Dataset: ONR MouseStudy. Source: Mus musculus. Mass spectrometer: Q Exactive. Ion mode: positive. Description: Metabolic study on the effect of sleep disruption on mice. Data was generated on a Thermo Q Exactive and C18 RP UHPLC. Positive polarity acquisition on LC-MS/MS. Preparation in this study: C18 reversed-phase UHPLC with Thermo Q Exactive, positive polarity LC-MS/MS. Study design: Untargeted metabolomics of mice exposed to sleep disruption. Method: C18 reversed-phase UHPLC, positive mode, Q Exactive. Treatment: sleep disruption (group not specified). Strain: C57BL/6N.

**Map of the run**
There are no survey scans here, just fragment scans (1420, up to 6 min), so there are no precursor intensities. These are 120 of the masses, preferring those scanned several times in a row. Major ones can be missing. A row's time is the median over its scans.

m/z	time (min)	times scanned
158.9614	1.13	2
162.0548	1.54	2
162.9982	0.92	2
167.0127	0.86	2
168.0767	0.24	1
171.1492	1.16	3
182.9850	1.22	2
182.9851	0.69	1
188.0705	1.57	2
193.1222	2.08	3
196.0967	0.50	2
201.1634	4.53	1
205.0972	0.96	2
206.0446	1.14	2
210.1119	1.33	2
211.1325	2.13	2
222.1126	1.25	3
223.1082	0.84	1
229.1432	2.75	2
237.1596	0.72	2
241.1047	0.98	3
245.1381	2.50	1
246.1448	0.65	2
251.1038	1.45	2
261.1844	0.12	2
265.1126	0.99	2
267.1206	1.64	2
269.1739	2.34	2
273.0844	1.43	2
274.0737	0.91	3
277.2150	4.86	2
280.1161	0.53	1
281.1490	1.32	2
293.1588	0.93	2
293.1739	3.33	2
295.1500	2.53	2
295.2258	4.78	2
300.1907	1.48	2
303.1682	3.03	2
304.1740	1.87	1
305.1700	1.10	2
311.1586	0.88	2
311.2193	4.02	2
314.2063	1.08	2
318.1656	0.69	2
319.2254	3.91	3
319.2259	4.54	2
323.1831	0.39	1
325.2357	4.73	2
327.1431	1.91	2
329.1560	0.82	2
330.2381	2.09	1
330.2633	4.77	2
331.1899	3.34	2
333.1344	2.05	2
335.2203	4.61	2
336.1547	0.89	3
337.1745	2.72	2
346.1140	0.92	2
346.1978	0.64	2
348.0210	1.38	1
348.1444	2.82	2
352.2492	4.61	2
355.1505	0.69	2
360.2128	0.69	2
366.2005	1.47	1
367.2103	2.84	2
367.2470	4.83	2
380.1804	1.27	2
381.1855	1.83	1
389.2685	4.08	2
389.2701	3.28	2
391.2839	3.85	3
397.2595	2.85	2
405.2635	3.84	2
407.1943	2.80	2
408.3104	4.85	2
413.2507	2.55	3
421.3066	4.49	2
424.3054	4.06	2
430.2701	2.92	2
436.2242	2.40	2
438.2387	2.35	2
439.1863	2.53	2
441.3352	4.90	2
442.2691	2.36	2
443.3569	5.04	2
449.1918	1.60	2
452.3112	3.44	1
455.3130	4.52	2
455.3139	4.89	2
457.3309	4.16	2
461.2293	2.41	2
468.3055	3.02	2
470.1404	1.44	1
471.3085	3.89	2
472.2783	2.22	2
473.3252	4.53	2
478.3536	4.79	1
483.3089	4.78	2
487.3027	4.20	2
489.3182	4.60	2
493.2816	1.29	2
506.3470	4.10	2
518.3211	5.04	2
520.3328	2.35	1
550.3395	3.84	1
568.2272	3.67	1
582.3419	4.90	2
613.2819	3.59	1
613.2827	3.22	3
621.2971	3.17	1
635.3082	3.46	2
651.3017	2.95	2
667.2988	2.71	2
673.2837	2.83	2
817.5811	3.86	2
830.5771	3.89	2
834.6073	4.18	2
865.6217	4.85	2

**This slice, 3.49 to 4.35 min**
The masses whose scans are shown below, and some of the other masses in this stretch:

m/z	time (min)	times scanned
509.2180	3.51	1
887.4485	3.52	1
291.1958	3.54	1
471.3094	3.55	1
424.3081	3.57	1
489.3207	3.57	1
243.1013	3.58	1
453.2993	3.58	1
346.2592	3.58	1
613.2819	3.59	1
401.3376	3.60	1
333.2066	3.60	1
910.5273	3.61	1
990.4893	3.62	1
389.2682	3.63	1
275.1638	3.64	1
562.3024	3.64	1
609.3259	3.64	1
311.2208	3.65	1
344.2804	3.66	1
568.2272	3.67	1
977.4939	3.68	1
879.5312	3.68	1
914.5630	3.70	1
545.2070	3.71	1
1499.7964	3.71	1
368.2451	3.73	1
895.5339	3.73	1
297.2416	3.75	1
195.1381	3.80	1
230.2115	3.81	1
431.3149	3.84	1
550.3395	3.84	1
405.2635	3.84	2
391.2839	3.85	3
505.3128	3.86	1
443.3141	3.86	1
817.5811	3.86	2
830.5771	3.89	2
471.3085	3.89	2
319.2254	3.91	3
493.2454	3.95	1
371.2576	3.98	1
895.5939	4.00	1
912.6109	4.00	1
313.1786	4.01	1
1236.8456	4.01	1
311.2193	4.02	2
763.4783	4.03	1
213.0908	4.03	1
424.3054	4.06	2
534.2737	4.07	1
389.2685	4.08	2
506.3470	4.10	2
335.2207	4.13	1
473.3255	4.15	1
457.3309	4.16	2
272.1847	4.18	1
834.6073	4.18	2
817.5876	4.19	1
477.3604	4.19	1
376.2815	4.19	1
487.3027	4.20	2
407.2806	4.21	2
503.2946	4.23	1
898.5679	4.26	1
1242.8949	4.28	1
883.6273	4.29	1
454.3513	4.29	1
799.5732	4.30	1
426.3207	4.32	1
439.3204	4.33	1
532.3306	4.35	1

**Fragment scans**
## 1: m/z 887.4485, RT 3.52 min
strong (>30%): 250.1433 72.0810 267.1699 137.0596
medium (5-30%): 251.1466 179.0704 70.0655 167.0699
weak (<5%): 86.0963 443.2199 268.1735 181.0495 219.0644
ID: Fragments with one fitting formula: 72.0810 C4H10N+, 70.0655 C4H8N+. No confident formula. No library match.

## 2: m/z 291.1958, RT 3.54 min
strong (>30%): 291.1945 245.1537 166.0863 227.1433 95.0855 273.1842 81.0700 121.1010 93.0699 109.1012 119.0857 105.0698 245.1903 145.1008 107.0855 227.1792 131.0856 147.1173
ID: Ion formula C18H27O3+; adduct and structure open. (p = 1.00).
Peaks:
  81.0700 = C6H9+
  93.0699 = C7H9+ (C11H18O3 lost)
  95.0855 = C7H11+ (C11H16O3 lost)
  105.0698 = C8H9+ (C10H18O3 lost)
  107.0855 = C8H11+ (C10H16O3 lost)
  109.1012 = C8H13+ (C10H14O3 lost)
  119.0857 = C9H11+ (C9H16O3 lost)
  131.0856 = C10H11+ (C8H16O3 lost)
  145.1008 = C11H13+ (C7H14O3 lost)
  147.1173 = C11H15+ (C7H12O3 lost)
  227.1433 = C16H19O+
  227.1792 = C17H23+ (CH2O2 + H2O lost)
  245.1537 = C16H21O2+ (C2H6O lost)
  245.1903 = C17H25O+ (CH2O2 lost)
  273.1842 = C18H25O2+ (H2O lost)
  291.1945 = precursor

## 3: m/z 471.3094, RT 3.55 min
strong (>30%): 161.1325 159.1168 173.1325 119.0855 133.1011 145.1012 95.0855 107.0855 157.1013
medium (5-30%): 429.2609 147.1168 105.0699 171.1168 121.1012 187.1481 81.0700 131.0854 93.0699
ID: C29H43O5+; most likely C29H42O5 as [M+H]+. No structure assigned. (p = 0.86).
Peaks:
  81.0700 = C6H9+
  93.0699 = C7H9+
  95.0855 = C7H11+
  105.0699 = C8H9+
  107.0855 = C8H11+
  119.0855 = C9H11+
  131.0854 = C10H11+
  133.1011 = C10H13+
  145.1012 = C11H13+
  147.1168 = C11H15+
  157.1013 = C12H13+
  159.1168 = C12H15+
  161.1325 = C12H17+
  171.1168 = C13H15+
  173.1325 = C13H17+
  187.1481 = C14H19+
  429.2609 = C26H37O5+ (C3H6 lost)

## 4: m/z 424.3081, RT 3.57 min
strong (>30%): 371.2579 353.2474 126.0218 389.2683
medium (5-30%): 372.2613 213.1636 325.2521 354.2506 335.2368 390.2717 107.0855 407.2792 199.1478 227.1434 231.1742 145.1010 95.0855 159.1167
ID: [M+NH4]+ of C24H38O5; probably 3-alpha-7-beta-12-keto, CC(CCC(=O)O)C1CCC2C3C(O)CC4CC(O)CCC4(C)C3CC(=O)C12C or a near isomer. (p = 0.84).
Peaks:
  95.0855 = C7H11+
  107.0855 = C8H11+
  145.1010 = C11H13+
  159.1167 = C12H15+
  199.1478 = C15H19+
  213.1636 = C16H21+
  227.1434 = C16H19O+
  231.1742 = C16H23O+ (C8H19NO4 lost)
  325.2521 = C23H33O+
  335.2368 = C24H31O+
  353.2474 = C24H33O2+
  371.2579 = C24H35O3+ (2 H2O + NH3 lost)
  389.2683 = C24H37O4+ (H2O + NH3 lost)
  407.2792 = C24H39O5+ (NH3 lost)
Ranked candidates for C24H38O5 [M+NH4]+:
  3-alpha-7-beta-12-keto, CC(CCC(=O)O)C1CCC2C3C(O)CC4CC(O)CCC4(C)C3CC(=O)C12C, p=0.46
  CC(CCC(=O)O)C1CCC2C3C(=O)C(O)C4CC(O)CCC4(C)C3CCC12C, p=0.05
  3alpha,12beta-Dihydroxy-11-oxo-5beta-cholan-24-oic Acid, CC(CCC(=O)O)C1CCC2C3CCC4CC(O)CCC4(C)C3C(=O)C(O)C12C, p=0.04
  CC(CCC(=O)O)C1CCC2C3OC(=O)CC4CC(O)CCC4(C)C3CCC12C, p=0.03
  CC(CCC(=O)O)C1CC(=O)C2C3CCC4CC(O)CCC4(C)C3CC(O)C12C, p=0.03
  none of these, p=0.39

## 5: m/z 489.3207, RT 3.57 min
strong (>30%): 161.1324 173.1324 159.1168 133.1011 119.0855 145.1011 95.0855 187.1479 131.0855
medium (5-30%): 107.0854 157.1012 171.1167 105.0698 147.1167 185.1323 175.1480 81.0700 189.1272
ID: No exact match. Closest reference: Arjungenin, CC1(C)CCC2(C(=O)O)CCC3(C)C(=CCC4C5(C)CC(O)C(O)C(C)(CO)C5CCC43C)C2C1O ([M+H-H2O]+ 487.3418), shifted by +1.9793 (+O -CH2). Ion formula C29H45O6+. The link is tentative.
Peaks:
  95.0855 = C7H11+
  105.0698 = C8H9+
  119.0855 = C9H11+
  131.0855 = C10H11+
  133.1011 = C10H13+
  145.1011 = C11H13+
  147.1167 = C11H15+
  157.1012 = C12H13+
  159.1168 = C12H15+
  161.1324 = C12H17+
  171.1167 = C13H15+
  173.1324 = C13H17+
  175.1480 = C13H19+
  185.1323 = C14H17+
  187.1479 = C14H19+
  189.1272 = C13H17O+

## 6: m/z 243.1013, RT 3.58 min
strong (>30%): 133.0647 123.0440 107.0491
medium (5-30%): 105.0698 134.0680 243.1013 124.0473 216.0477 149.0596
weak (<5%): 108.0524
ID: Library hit: Equol; C15H14O3; [M+H]+; Oc1ccc(C2COc3cc(O)ccc3C2)cc1. Compound class: Isoflavonoids.
Peaks:
  105.0698 = C8H9+ (C7H6O3 lost)
  107.0491 = C7H7O+ hydroxybenzyl
  123.0440 = C7H7O2+ (C8H8O lost)
  133.0647 = C9H9O+ (C6H6O2 lost)
  149.0596 = C9H9O2+ (C6H6O lost)
  243.1013 = precursor

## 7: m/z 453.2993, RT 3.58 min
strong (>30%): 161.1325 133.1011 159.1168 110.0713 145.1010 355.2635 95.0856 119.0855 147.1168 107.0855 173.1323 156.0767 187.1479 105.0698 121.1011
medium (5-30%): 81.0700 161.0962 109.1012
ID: Appears at about the same time as scan 3, and together they fit one molecule, C29H42O5, as [M+H]+ there and [M+H-H2O]+ here. The ion is then C29H41O4+.
Peaks:
  81.0700 = C6H9+
  95.0856 = C7H11+
  105.0698 = C8H9+
  107.0855 = C8H11+
  109.1012 = C8H13+
  119.0855 = C9H11+
  133.1011 = C10H13+
  145.1010 = C11H13+
  147.1168 = C11H15+
  159.1168 = C12H15+
  161.0962 = C11H13O+
  161.1325 = C12H17+
  173.1323 = C13H17+
  187.1479 = C14H19+
  355.2635 = C24H35O2+ (C5H6O2 lost)

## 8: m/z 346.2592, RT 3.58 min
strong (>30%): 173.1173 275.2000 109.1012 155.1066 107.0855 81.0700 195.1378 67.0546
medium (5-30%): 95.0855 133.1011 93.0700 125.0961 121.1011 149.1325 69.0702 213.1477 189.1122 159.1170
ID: C18H36NO5+; most likely C18H32O5 as [M+NH4]+. No structure assigned. (p = 0.98). Class: Fatty Acyls.
Peaks:
  67.0546 = C5H7+
  69.0702 = C5H9+
  81.0700 = C6H9+
  93.0700 = C7H9+
  95.0855 = C7H11+
  107.0855 = C8H11+
  109.1012 = C8H13+
  125.0961 = C8H13O+
  133.1011 = C10H13+
  149.1325 = C11H17+
  155.1066 = C9H15O2+ (C9H21NO3 lost)
  159.1170 = C12H15+
  173.1173 = C9H17O3+ (C9H19NO2 lost)
  189.1122 = C9H17O4+ (C9H19NO lost)
  213.1477 = C12H21O3+ (C6H15NO2 lost)
  275.2000 = C18H27O2+

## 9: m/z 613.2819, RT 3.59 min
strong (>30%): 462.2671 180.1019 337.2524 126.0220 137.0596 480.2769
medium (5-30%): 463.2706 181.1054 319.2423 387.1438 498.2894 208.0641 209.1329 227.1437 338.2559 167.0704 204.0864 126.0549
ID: [M+NH4]+ of C26H45NO10S2; a weak lead is 3-Sulfocholyltaurine, CC(CCC(=O)NCCS(=O)(=O)O)C1CCC2C3C(O)CC4CC(OS(=O)(=O)O)CCC4(C)C3CC(O)C12C or something close to it. (p = 0.51). Class: Steroids and steroid derivatives.
Peaks:
  126.0220 = C2H8NO3S+
  126.0549 = C6H8NO2+
  137.0596 = C8H9O2+
  167.0704 = C9H11O3+
  180.1019 = C10H14NO2+
  208.0641 = C7H14NO4S+
  227.1437 = C16H19O+
  387.1438 = C13H27N2O9S+
  462.2671 = C22H40NO9+ (C4H9NOS2 lost)
  498.2894 = C23H48NO6S2+ (C3HNO4 lost)
Ranked candidates for C26H45NO10S2 [M+NH4]+:
  3-Sulfocholyltaurine, CC(CCC(=O)NCCS(=O)(=O)O)C1CCC2C3C(O)CC4CC(OS(=O)(=O)O)CCC4(C)C3CC(O)C12C, p=0.13
  CC(CCC(=O)NCCS(=O)(=O)O)C1CCC2C3C(OS(=O)(=O)O)CC4CC(O)CCC4(C)C3CC(O)C12C, p=0.06
  CC(CCC(=O)NCCS(=O)(=O)O)C1CCC2C3C(OS(=O)(=O)O)C(O)C4CC(O)CCC4(C)C3CCC12C, p=0.04
  none of these, p=0.77

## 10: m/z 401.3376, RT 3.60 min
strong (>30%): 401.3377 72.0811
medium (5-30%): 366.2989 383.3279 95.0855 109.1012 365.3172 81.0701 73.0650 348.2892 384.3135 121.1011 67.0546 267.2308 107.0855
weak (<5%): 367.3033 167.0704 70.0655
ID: C22H45N2O4+; most likely C22H44N2O4 as [M+H]+. No structure assigned. (p = 0.95).
Peaks:
  67.0546 = C5H7+
  70.0655 = C4H8N+
  72.0811 = C4H10N+
  73.0650 = C4H9O+
  81.0701 = C6H9+
  95.0855 = C7H11+
  107.0855 = C8H11+
  109.1012 = C8H13+
  167.0704 = C9H11O3+
  267.2308 = C17H31O2+ (C5H14N2O2 lost)
  348.2892 = C22H38NO2+ (2 H2O + NH3 lost)
  365.3172 = C22H41N2O2+ (2 H2O lost)
  366.2989 = C22H40NO3+ (H2O + NH3 lost)
  383.3279 = C22H43N2O3+ (H2O lost)
  401.3377 = precursor

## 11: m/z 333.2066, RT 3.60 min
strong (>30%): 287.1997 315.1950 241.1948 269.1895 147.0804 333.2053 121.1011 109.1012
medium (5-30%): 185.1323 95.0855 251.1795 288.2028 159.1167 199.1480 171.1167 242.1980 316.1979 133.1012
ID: Tentative composition C20H29O4+. (p = 0.80).
Peaks:
  95.0855 = C7H11+
  109.1012 = C8H13+
  133.1012 = C10H13+
  147.0804 = C10H11O+ (C10H18O3 lost)
  159.1167 = C12H15+ (C8H14O4 lost)
  171.1167 = C13H15+ (C7H14O4 lost)
  185.1323 = C14H17+ (C6H12O4 lost)
  199.1480 = C15H19+ (C5H10O4 lost)
  241.1948 = C18H25+ (C2H4O4 lost)
  251.1795 = C19H23+
  269.1895 = C19H25O+ (CH2O2 + H2O lost)
  287.1997 = C19H27O2+ (CH2O2 lost)
  315.1950 = C20H27O3+ (H2O lost)
  333.2053 = precursor

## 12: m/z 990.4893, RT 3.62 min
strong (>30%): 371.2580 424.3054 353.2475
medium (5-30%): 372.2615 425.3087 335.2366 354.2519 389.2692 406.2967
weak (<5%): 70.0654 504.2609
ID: Ion formula C48H80NO16S2+; adduct and structure open. This ion alone may not settle the call. (p = 0.97).
Peaks:
  70.0654 = C4H8N+
  335.2366 = C24H31O+
  353.2475 = C24H33O2+
  371.2580 = C24H35O3+
  389.2692 = C24H37O4+

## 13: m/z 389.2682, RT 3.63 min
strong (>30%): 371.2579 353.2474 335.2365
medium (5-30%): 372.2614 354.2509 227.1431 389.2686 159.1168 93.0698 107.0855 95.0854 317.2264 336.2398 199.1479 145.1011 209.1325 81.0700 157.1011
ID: Elutes with scan 4, and the two masses fit one molecule, C24H38O5, as [M+NH4]+ there and [M+H-H2O]+ here. The ion is then C24H37O4+.
Peaks:
  81.0700 = C6H9+
  93.0698 = C7H9+
  95.0854 = C7H11+
  107.0855 = C8H11+
  145.1011 = C11H13+
  157.1011 = C12H13+
  159.1168 = C12H15+
  199.1479 = C15H19+ (C9H18O4 lost)
  209.1325 = C16H17+
  227.1431 = C16H19O+ (C8H18O3 lost)
  317.2264 = C24H29+
  335.2365 = C24H31O+ (3 H2O lost)
  353.2474 = C24H33O2+ (2 H2O lost)
  371.2579 = C24H35O3+ (H2O lost)
  389.2686 = precursor

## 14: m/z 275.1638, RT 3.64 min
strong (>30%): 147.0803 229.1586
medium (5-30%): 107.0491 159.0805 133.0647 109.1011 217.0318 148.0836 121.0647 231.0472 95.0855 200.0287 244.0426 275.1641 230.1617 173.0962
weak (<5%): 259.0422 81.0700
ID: [M+H]+ of C17H22O3; best candidate, uncertain: Podocarpic acid, CC1(C(=O)O)CCCC2(C)c3cc(O)ccc3CCC12. (p = 0.51).
Peaks:
  95.0855 = C7H11+ (C10H12O3 lost)
  107.0491 = C7H7O+ (C10H16O2 lost)
  109.1011 = C8H13+ (C9H10O3 lost)
  121.0647 = C8H9O+ (C9H14O2 lost)
  133.0647 = C9H9O+ (C8H14O2 lost)
  147.0803 = C10H11O+ (C7H12O2 lost)
  159.0805 = C11H11O+ (C6H12O2 lost)
  173.0962 = C12H13O+ (C5H10O2 lost)
  229.1586 = C16H21O+ (CH2O2 lost)
  275.1641 = precursor
Ranked candidates for C17H22O3 [M+H]+:
  Podocarpic acid, CC1(C(=O)O)CCCC2(C)c3cc(O)ccc3CCC12, p=0.51
  13-Hydroxy-8,11,13-podocarpatrien-18-oic acid, CC1(C(=O)O)CCCC2(C)c3ccc(O)cc3CCC12, p=0.16
  none of these, p=0.33

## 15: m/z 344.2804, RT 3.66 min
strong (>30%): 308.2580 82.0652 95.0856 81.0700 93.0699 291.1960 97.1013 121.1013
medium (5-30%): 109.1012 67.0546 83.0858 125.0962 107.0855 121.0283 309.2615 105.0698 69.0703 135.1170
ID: Ion formula C19H38NO4+; adduct and structure open. (p = 0.98).
Peaks:
  67.0546 = C5H7+
  69.0703 = C5H9+
  81.0700 = C6H9+
  82.0652 = C5H8N+
  83.0858 = C6H11+
  93.0699 = C7H9+
  95.0856 = C7H11+
  97.1013 = C7H13+
  105.0698 = C8H9+
  107.0855 = C8H11+
  109.1012 = C8H13+
  121.0283 = C7H5O2+
  125.0962 = C8H13O+
  135.1170 = C10H15+
  308.2580 = C19H34NO2+ (2 H2O lost)

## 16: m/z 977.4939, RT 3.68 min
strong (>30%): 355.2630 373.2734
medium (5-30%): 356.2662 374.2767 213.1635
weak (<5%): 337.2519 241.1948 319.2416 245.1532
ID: Ion formula C48H81O16S2+; adduct and structure open. (p = 1.00). Class: Steroids and steroid derivatives.
Peaks:
  213.1635 = C16H21+
  337.2519 = C24H33O+
  355.2630 = C24H35O2+
  373.2734 = C24H37O3+
Ranked candidates for C24H40O8S [2M+H]+:
  Cholic acid 3-sulfate, CC(CCC(=O)O)C1CCC2C3C(O)CC4CC(OS(=O)(=O)O)CCC4(C)C3CC(O)C12C, p=0.13
  none of these, p=0.87

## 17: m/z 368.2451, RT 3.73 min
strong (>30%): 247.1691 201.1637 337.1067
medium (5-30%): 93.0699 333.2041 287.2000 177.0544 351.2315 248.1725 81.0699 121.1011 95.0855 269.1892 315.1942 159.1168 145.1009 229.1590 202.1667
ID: C20H34NO5+; most likely C20H30O5 as [M+NH4]+. No structure assigned. This scan alone may not settle the call. (p = 0.83).
Peaks:
  81.0699 = C6H9+
  93.0699 = C7H9+
  95.0855 = C7H11+
  145.1009 = C11H13+
  159.1168 = C12H15+
  177.0544 = C10H9O3+
  201.1637 = C15H21+ (C5H13NO5 lost)
  247.1691 = C16H23O2+ (C4H11NO3 lost)
  269.1892 = C19H25O+
  287.2000 = C19H27O2+
  315.1942 = C20H27O3+ (2 H2O + NH3 lost)
  333.2041 = C20H29O4+ (H2O + NH3 lost)
Ranked candidates for C20H30O5 [M+NH4]+:
  CC1C(=O)C23CC(O)C4C(C)(C(=O)O)CCCC4(C)C2(O)CCC1C3, p=0.08
  Oryzalic acid A, CC(C)(C(=O)O)C1CCC23CC(CCC2C1(C)CC(=O)O)C1(C)OC31, p=0.04
  CC1C(=O)C23CCC4C(C)(C(=O)O)CCCC4(C)C2(O)CC(O)C1C3, p=0.03
  CC1(C(=O)O)CCCC2(C)C1CCC13OC1C1(C(C)(C)O)OC1CC23, p=0.03
  none of these, p=0.82

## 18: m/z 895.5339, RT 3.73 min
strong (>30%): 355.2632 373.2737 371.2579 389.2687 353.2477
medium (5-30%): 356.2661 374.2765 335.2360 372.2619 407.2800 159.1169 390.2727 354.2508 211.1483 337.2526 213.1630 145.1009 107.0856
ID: Fragments with one fitting formula: 159.1169 C12H15+, 145.1009 C11H13+, 107.0856 C8H11+. No confident formula. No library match.

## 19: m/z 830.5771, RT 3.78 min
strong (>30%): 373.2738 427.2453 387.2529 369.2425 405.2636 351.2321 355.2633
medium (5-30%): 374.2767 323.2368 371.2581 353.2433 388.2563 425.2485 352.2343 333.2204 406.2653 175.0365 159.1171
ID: Tentative composition C48H80NO10+. (p = 0.64).
Peaks:
  159.1171 = C12H15+
  323.2368 = C23H31O+
  333.2204 = C24H29O+
  351.2321 = C24H31O2+
  355.2633 = C24H35O2+
  369.2425 = C24H33O3+
  371.2581 = C24H35O3+
  373.2738 = C24H37O3+
  387.2529 = C24H35O4+
  405.2636 = C24H37O5+
  425.2485 = C30H33O2+
  427.2453 = C26H35O5+

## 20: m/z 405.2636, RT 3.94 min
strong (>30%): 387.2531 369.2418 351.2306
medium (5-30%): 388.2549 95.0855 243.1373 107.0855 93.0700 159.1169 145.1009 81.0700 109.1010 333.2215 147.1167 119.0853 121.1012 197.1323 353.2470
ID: C24H37O5+; most likely C24H36O5 as [M+H]+. No structure assigned. (p = 0.80). Class: Steroids and steroid derivatives.
Peaks:
  81.0700 = C6H9+
  93.0700 = C7H9+
  95.0855 = C7H11+
  107.0855 = C8H11+
  109.1010 = C8H13+
  119.0853 = C9H11+
  145.1009 = C11H13+
  147.1167 = C11H15+
  159.1169 = C12H15+
  197.1323 = C15H17+
  243.1373 = C16H19O2+ (C8H18O3 lost)
  333.2215 = C24H29O+
  351.2306 = C24H31O2+ (3 H2O lost)
  369.2418 = C24H33O3+ (2 H2O lost)
  387.2531 = C24H35O4+ (H2O lost)
Ranked candidates for C24H36O5 [M+H]+:
  12alpha-hydroxy-3,7-diketocholanic acid, CC(CCC(=O)O)C1CCC2C3C(=O)CC4CC(=O)CCC4(C)C3CC(O)C12C, p=0.15
  3alpha,12alpha-Dihydroxy-6-oxo-5beta-chol-7-en-24-oic Acid, CC(CCC(=O)O)C1CCC2C3=CC(=O)C4CC(O)CCC4(C)C3CC(O)C21C, p=0.09
  6,7-diketolithocholic acid, CC(CCC(=O)O)C1CCC2C3C(=O)C(=O)C4CC(O)CCC4(C)C3CCC12C, p=0.04
  3alpha-Hydroxy-1,7-dioxo-5beta-cholan-24-oic Acid, CC(CCC(=O)O)C1CCC2C3C(=O)CC4CC(O)CC(=O)C4(C)C3CCC12C, p=0.04
  2beta,3beta-Dihydroxy-6-oxo-5alpha-chol-7-en-24-oic acid, CC(CCC(=O)O)C1CCC2C3=CC(=O)C4CC(O)C(O)CC4(C)C3CCC21C, p=0.03
  none of these, p=0.65

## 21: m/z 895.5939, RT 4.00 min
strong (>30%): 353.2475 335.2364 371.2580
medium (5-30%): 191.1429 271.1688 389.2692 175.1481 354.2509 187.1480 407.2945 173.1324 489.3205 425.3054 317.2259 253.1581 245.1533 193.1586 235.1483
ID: Fragments with one fitting formula: 173.1324 C13H17+. No confident formula. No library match.

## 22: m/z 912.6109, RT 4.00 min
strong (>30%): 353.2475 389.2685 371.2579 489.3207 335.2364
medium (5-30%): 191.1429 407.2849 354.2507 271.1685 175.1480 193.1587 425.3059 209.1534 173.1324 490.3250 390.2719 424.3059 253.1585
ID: Fragments with one fitting formula: 173.1324 C13H17+. No confident formula. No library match.

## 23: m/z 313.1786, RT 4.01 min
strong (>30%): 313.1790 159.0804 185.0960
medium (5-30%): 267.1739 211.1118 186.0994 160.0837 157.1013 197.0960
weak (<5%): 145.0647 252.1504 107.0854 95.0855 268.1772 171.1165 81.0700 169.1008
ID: C20H25O3+; most likely C20H24O3 as [M+H]+. No structure assigned. (p = 0.81). Class: Prenol lipids.
Peaks:
  81.0700 = C6H9+
  95.0855 = C7H11+
  107.0854 = C8H11+
  145.0647 = C10H9O+ (C10H16O2 lost)
  157.1013 = C12H13+ (C8H12O3 lost)
  159.0804 = C11H11O+ (C9H14O2 lost)
  171.1165 = C13H15+ (C7H10O3 lost)
  185.0960 = C13H13O+ (C7H12O2 lost)
  197.0960 = C14H13O+ (C6H12O2 lost)
  211.1118 = C15H15O+ (C5H10O2 lost)
  267.1739 = C19H23O+ (CH2O2 lost)
  313.1790 = precursor
Ranked candidates:
  C=C(C)c1ccc2c(c1)C(=O)CC1C(C)(C(=O)O)CCCC21C as [M+H]+ (in silico), p=0.09
  15-Hydroxy-7-oxodehydroabietic acid, CC(C)(O)c1ccc2c(c1)C(=O)CC1C(C)(C(=O)O)CCCC21C as [M+H-H2O]+, p=0.08
  none of these, p=0.83

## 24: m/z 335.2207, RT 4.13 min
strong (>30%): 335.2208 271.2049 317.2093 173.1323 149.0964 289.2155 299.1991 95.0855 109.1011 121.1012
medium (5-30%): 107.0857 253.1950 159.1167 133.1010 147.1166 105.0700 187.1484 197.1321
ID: Ion formula C20H31O4+; adduct and structure open. (p = 1.00).
Peaks:
  95.0855 = C7H11+
  105.0700 = C8H9+
  107.0857 = C8H11+
  109.1011 = C8H13+
  133.1010 = C10H13+
  147.1166 = C11H15+ (C9H16O4 lost)
  149.0964 = C10H13O+ (C10H18O3 lost)
  159.1167 = C12H15+ (C8H16O4 lost)
  173.1323 = C13H17+ (C7H14O4 lost)
  187.1484 = C14H19+ (C6H12O4 lost)
  253.1950 = C19H25+
  271.2049 = C19H27O+ (CH2O2 + H2O lost)
  289.2155 = C19H29O2+ (CH2O2 lost)
  299.1991 = C20H27O2+ (2 H2O lost)
  317.2093 = C20H29O3+ (H2O lost)
  335.2208 = precursor

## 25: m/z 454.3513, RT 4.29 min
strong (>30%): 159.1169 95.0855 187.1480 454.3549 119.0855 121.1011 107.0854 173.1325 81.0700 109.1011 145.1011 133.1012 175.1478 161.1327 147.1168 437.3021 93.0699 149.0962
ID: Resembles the [M+NH4]+ spectrum of a known compound (CCC1C(O)C2C(CC(O)C3(C)C(C(C)CC(C)C(=O)O)CCC23)C2(C)CCC(O)CC12, m/z 468.3684); the precursor differs by -CH2. Formula C26H44O5, [M+NH4]+. The link is tentative.
Peaks:
  81.0700 = C6H9+
  93.0699 = C7H9+
  95.0855 = C7H11+
  107.0854 = C8H11+
  109.1011 = C8H13+
  119.0855 = C9H11+
  133.1012 = C10H13+
  145.1011 = C11H13+
  147.1168 = C11H15+
  159.1169 = C12H15+
  161.1327 = C12H17+
  173.1325 = C13H17+
  175.1478 = C13H19+
  187.1480 = C14H19+
  454.3549 = precursor

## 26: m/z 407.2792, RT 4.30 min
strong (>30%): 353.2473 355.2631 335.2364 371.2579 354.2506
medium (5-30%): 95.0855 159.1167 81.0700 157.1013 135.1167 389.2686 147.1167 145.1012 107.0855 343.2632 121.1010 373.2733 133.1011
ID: C24H38O5, [M+H]+: CC(CCC(=O)O)C1CCC2C3C(=O)C(O)C4CC(O)CCC4(C)C3CCC12C or an isomer (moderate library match).
Peaks:
  81.0700 = C6H9+
  95.0855 = C7H11+
  107.0855 = C8H11+
  133.1011 = C10H13+
  135.1167 = C10H15+
  145.1012 = C11H13+
  147.1167 = C11H15+
  157.1013 = C12H13+
  159.1167 = C12H15+
  335.2364 = C24H31O+
  343.2632 = C23H35O2+ (CH2O2 + H2O lost)
  353.2473 = C24H33O2+ (3 H2O lost)
  371.2579 = C24H35O3+ (2 H2O lost)
  389.2686 = C24H37O4+ (H2O lost)

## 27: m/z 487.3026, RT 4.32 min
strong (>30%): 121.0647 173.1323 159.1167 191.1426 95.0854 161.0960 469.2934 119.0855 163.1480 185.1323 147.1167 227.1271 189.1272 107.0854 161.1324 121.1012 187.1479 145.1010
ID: Ion formula C29H43O6+; adduct and structure open. (p = 0.99).
Peaks:
  95.0854 = C7H11+
  107.0854 = C8H11+
  119.0855 = C9H11+
  121.0647 = C8H9O+
  145.1010 = C11H13+
  147.1167 = C11H15+
  159.1167 = C12H15+
  161.0960 = C11H13O+
  161.1324 = C12H17+
  163.1480 = C12H19+
  173.1323 = C13H17+
  185.1323 = C14H17+
  187.1479 = C14H19+
  189.1272 = C13H17O+
  191.1426 = C13H19O+
  227.1271 = C12H19O4+
  469.2934 = C29H41O5+ (H2O lost)

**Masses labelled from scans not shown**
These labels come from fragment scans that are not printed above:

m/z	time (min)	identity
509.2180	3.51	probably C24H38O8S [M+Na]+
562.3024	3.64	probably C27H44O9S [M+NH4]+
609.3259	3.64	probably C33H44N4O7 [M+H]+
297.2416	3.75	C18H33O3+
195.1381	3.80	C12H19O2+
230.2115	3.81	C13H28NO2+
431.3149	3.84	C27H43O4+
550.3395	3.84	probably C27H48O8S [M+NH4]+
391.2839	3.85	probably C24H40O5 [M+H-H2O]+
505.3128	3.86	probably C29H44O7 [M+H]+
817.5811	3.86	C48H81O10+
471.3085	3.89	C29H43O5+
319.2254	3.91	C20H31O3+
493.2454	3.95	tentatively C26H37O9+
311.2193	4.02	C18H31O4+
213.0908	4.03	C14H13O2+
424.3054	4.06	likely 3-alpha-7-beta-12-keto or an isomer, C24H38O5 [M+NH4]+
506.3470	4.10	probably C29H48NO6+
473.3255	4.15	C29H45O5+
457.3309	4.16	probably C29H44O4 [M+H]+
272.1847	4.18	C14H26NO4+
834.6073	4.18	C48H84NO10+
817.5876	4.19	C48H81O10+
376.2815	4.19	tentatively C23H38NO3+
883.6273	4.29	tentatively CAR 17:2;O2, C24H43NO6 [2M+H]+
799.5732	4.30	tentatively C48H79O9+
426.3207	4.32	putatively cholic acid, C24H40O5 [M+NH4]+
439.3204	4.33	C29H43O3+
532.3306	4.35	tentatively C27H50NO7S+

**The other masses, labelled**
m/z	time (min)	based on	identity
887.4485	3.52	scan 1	not assigned
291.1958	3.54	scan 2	C18H27O3+
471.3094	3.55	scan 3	probably C29H42O5 [M+H]+
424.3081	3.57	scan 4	likely 3-alpha-7-beta-12-keto or an isomer, C24H38O5 [M+NH4]+
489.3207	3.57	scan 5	C29H45O6+
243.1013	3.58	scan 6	putatively Equol, C15H14O3 [M+H]+
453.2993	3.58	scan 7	C29H41O4+
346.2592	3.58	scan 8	probably C18H32O5 [M+NH4]+
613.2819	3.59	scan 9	tentatively 3-Sulfocholyltaurine or an isomer, C26H45NO10S2 [M+NH4]+
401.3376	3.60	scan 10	probably C22H44N2O4 [M+H]+
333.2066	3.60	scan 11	tentatively C20H29O4+
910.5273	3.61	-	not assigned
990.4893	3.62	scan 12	probably C48H80NO16S2+
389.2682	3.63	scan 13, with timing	probably [M+H-H2O]+ of the molecule that gives 424.3081 (likely 3-alpha-7-beta-12-keto or an isomer)
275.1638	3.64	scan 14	tentatively Podocarpic acid, C17H22O3 [M+H]+
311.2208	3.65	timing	probably [M+H-H2O]+ of the molecule that gives 346.2592 (C18H32O5)
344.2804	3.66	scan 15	C19H38NO4+
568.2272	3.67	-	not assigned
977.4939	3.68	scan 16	C48H81O16S2+
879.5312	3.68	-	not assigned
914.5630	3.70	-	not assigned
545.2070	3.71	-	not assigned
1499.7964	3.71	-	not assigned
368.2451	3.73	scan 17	probably C20H30O5 [M+NH4]+
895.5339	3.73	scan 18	not assigned
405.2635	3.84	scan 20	probably C24H36O5 [M+H]+
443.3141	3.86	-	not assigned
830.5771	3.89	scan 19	tentatively C48H80NO10+
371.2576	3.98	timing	probably [M+H-2H2O]+ of the molecule that gives 424.3054 (likely 3-alpha-7-beta-12-keto or an isomer)
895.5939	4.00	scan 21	not assigned
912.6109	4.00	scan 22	not assigned
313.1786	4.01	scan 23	probably C20H24O3 [M+H]+
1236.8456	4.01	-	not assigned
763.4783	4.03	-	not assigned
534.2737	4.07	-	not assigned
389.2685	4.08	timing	probably [M+H-H2O]+ of the molecule that gives 424.3054 (likely 3-alpha-7-beta-12-keto or an isomer)
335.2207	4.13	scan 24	C20H31O4+
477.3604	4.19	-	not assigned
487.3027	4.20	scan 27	C29H43O6+
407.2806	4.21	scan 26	tentatively CC(CCC(=O)O)C1CCC2C3C(=O)C(O)C4CC(O)CCC4(C)C3CCC12C or an isomer, C24H38O5 [M+H]+
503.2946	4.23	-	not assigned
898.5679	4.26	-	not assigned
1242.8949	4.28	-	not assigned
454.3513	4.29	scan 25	probably C26H44O5 [M+NH4]+

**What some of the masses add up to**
- At 3.57 min, 2 masses probably come from one molecule, likely 3-alpha-7-beta-12-keto or an isomer (C24H38O5): 424.3081 [M+NH4]+ and 389.2682 [M+H-H2O]+.
- At 3.58 min, 2 masses probably come from one molecule, C18H32O5: 346.2592 [M+NH4]+ and 311.2208 [M+H-H2O]+.
- At 4.06 min, 3 masses probably come from one molecule, likely 3-alpha-7-beta-12-keto or an isomer (C24H38O5): 424.3054 [M+NH4]+, 389.2685 [M+H-H2O]+ and 371.2576 [M+H-2H2O]+.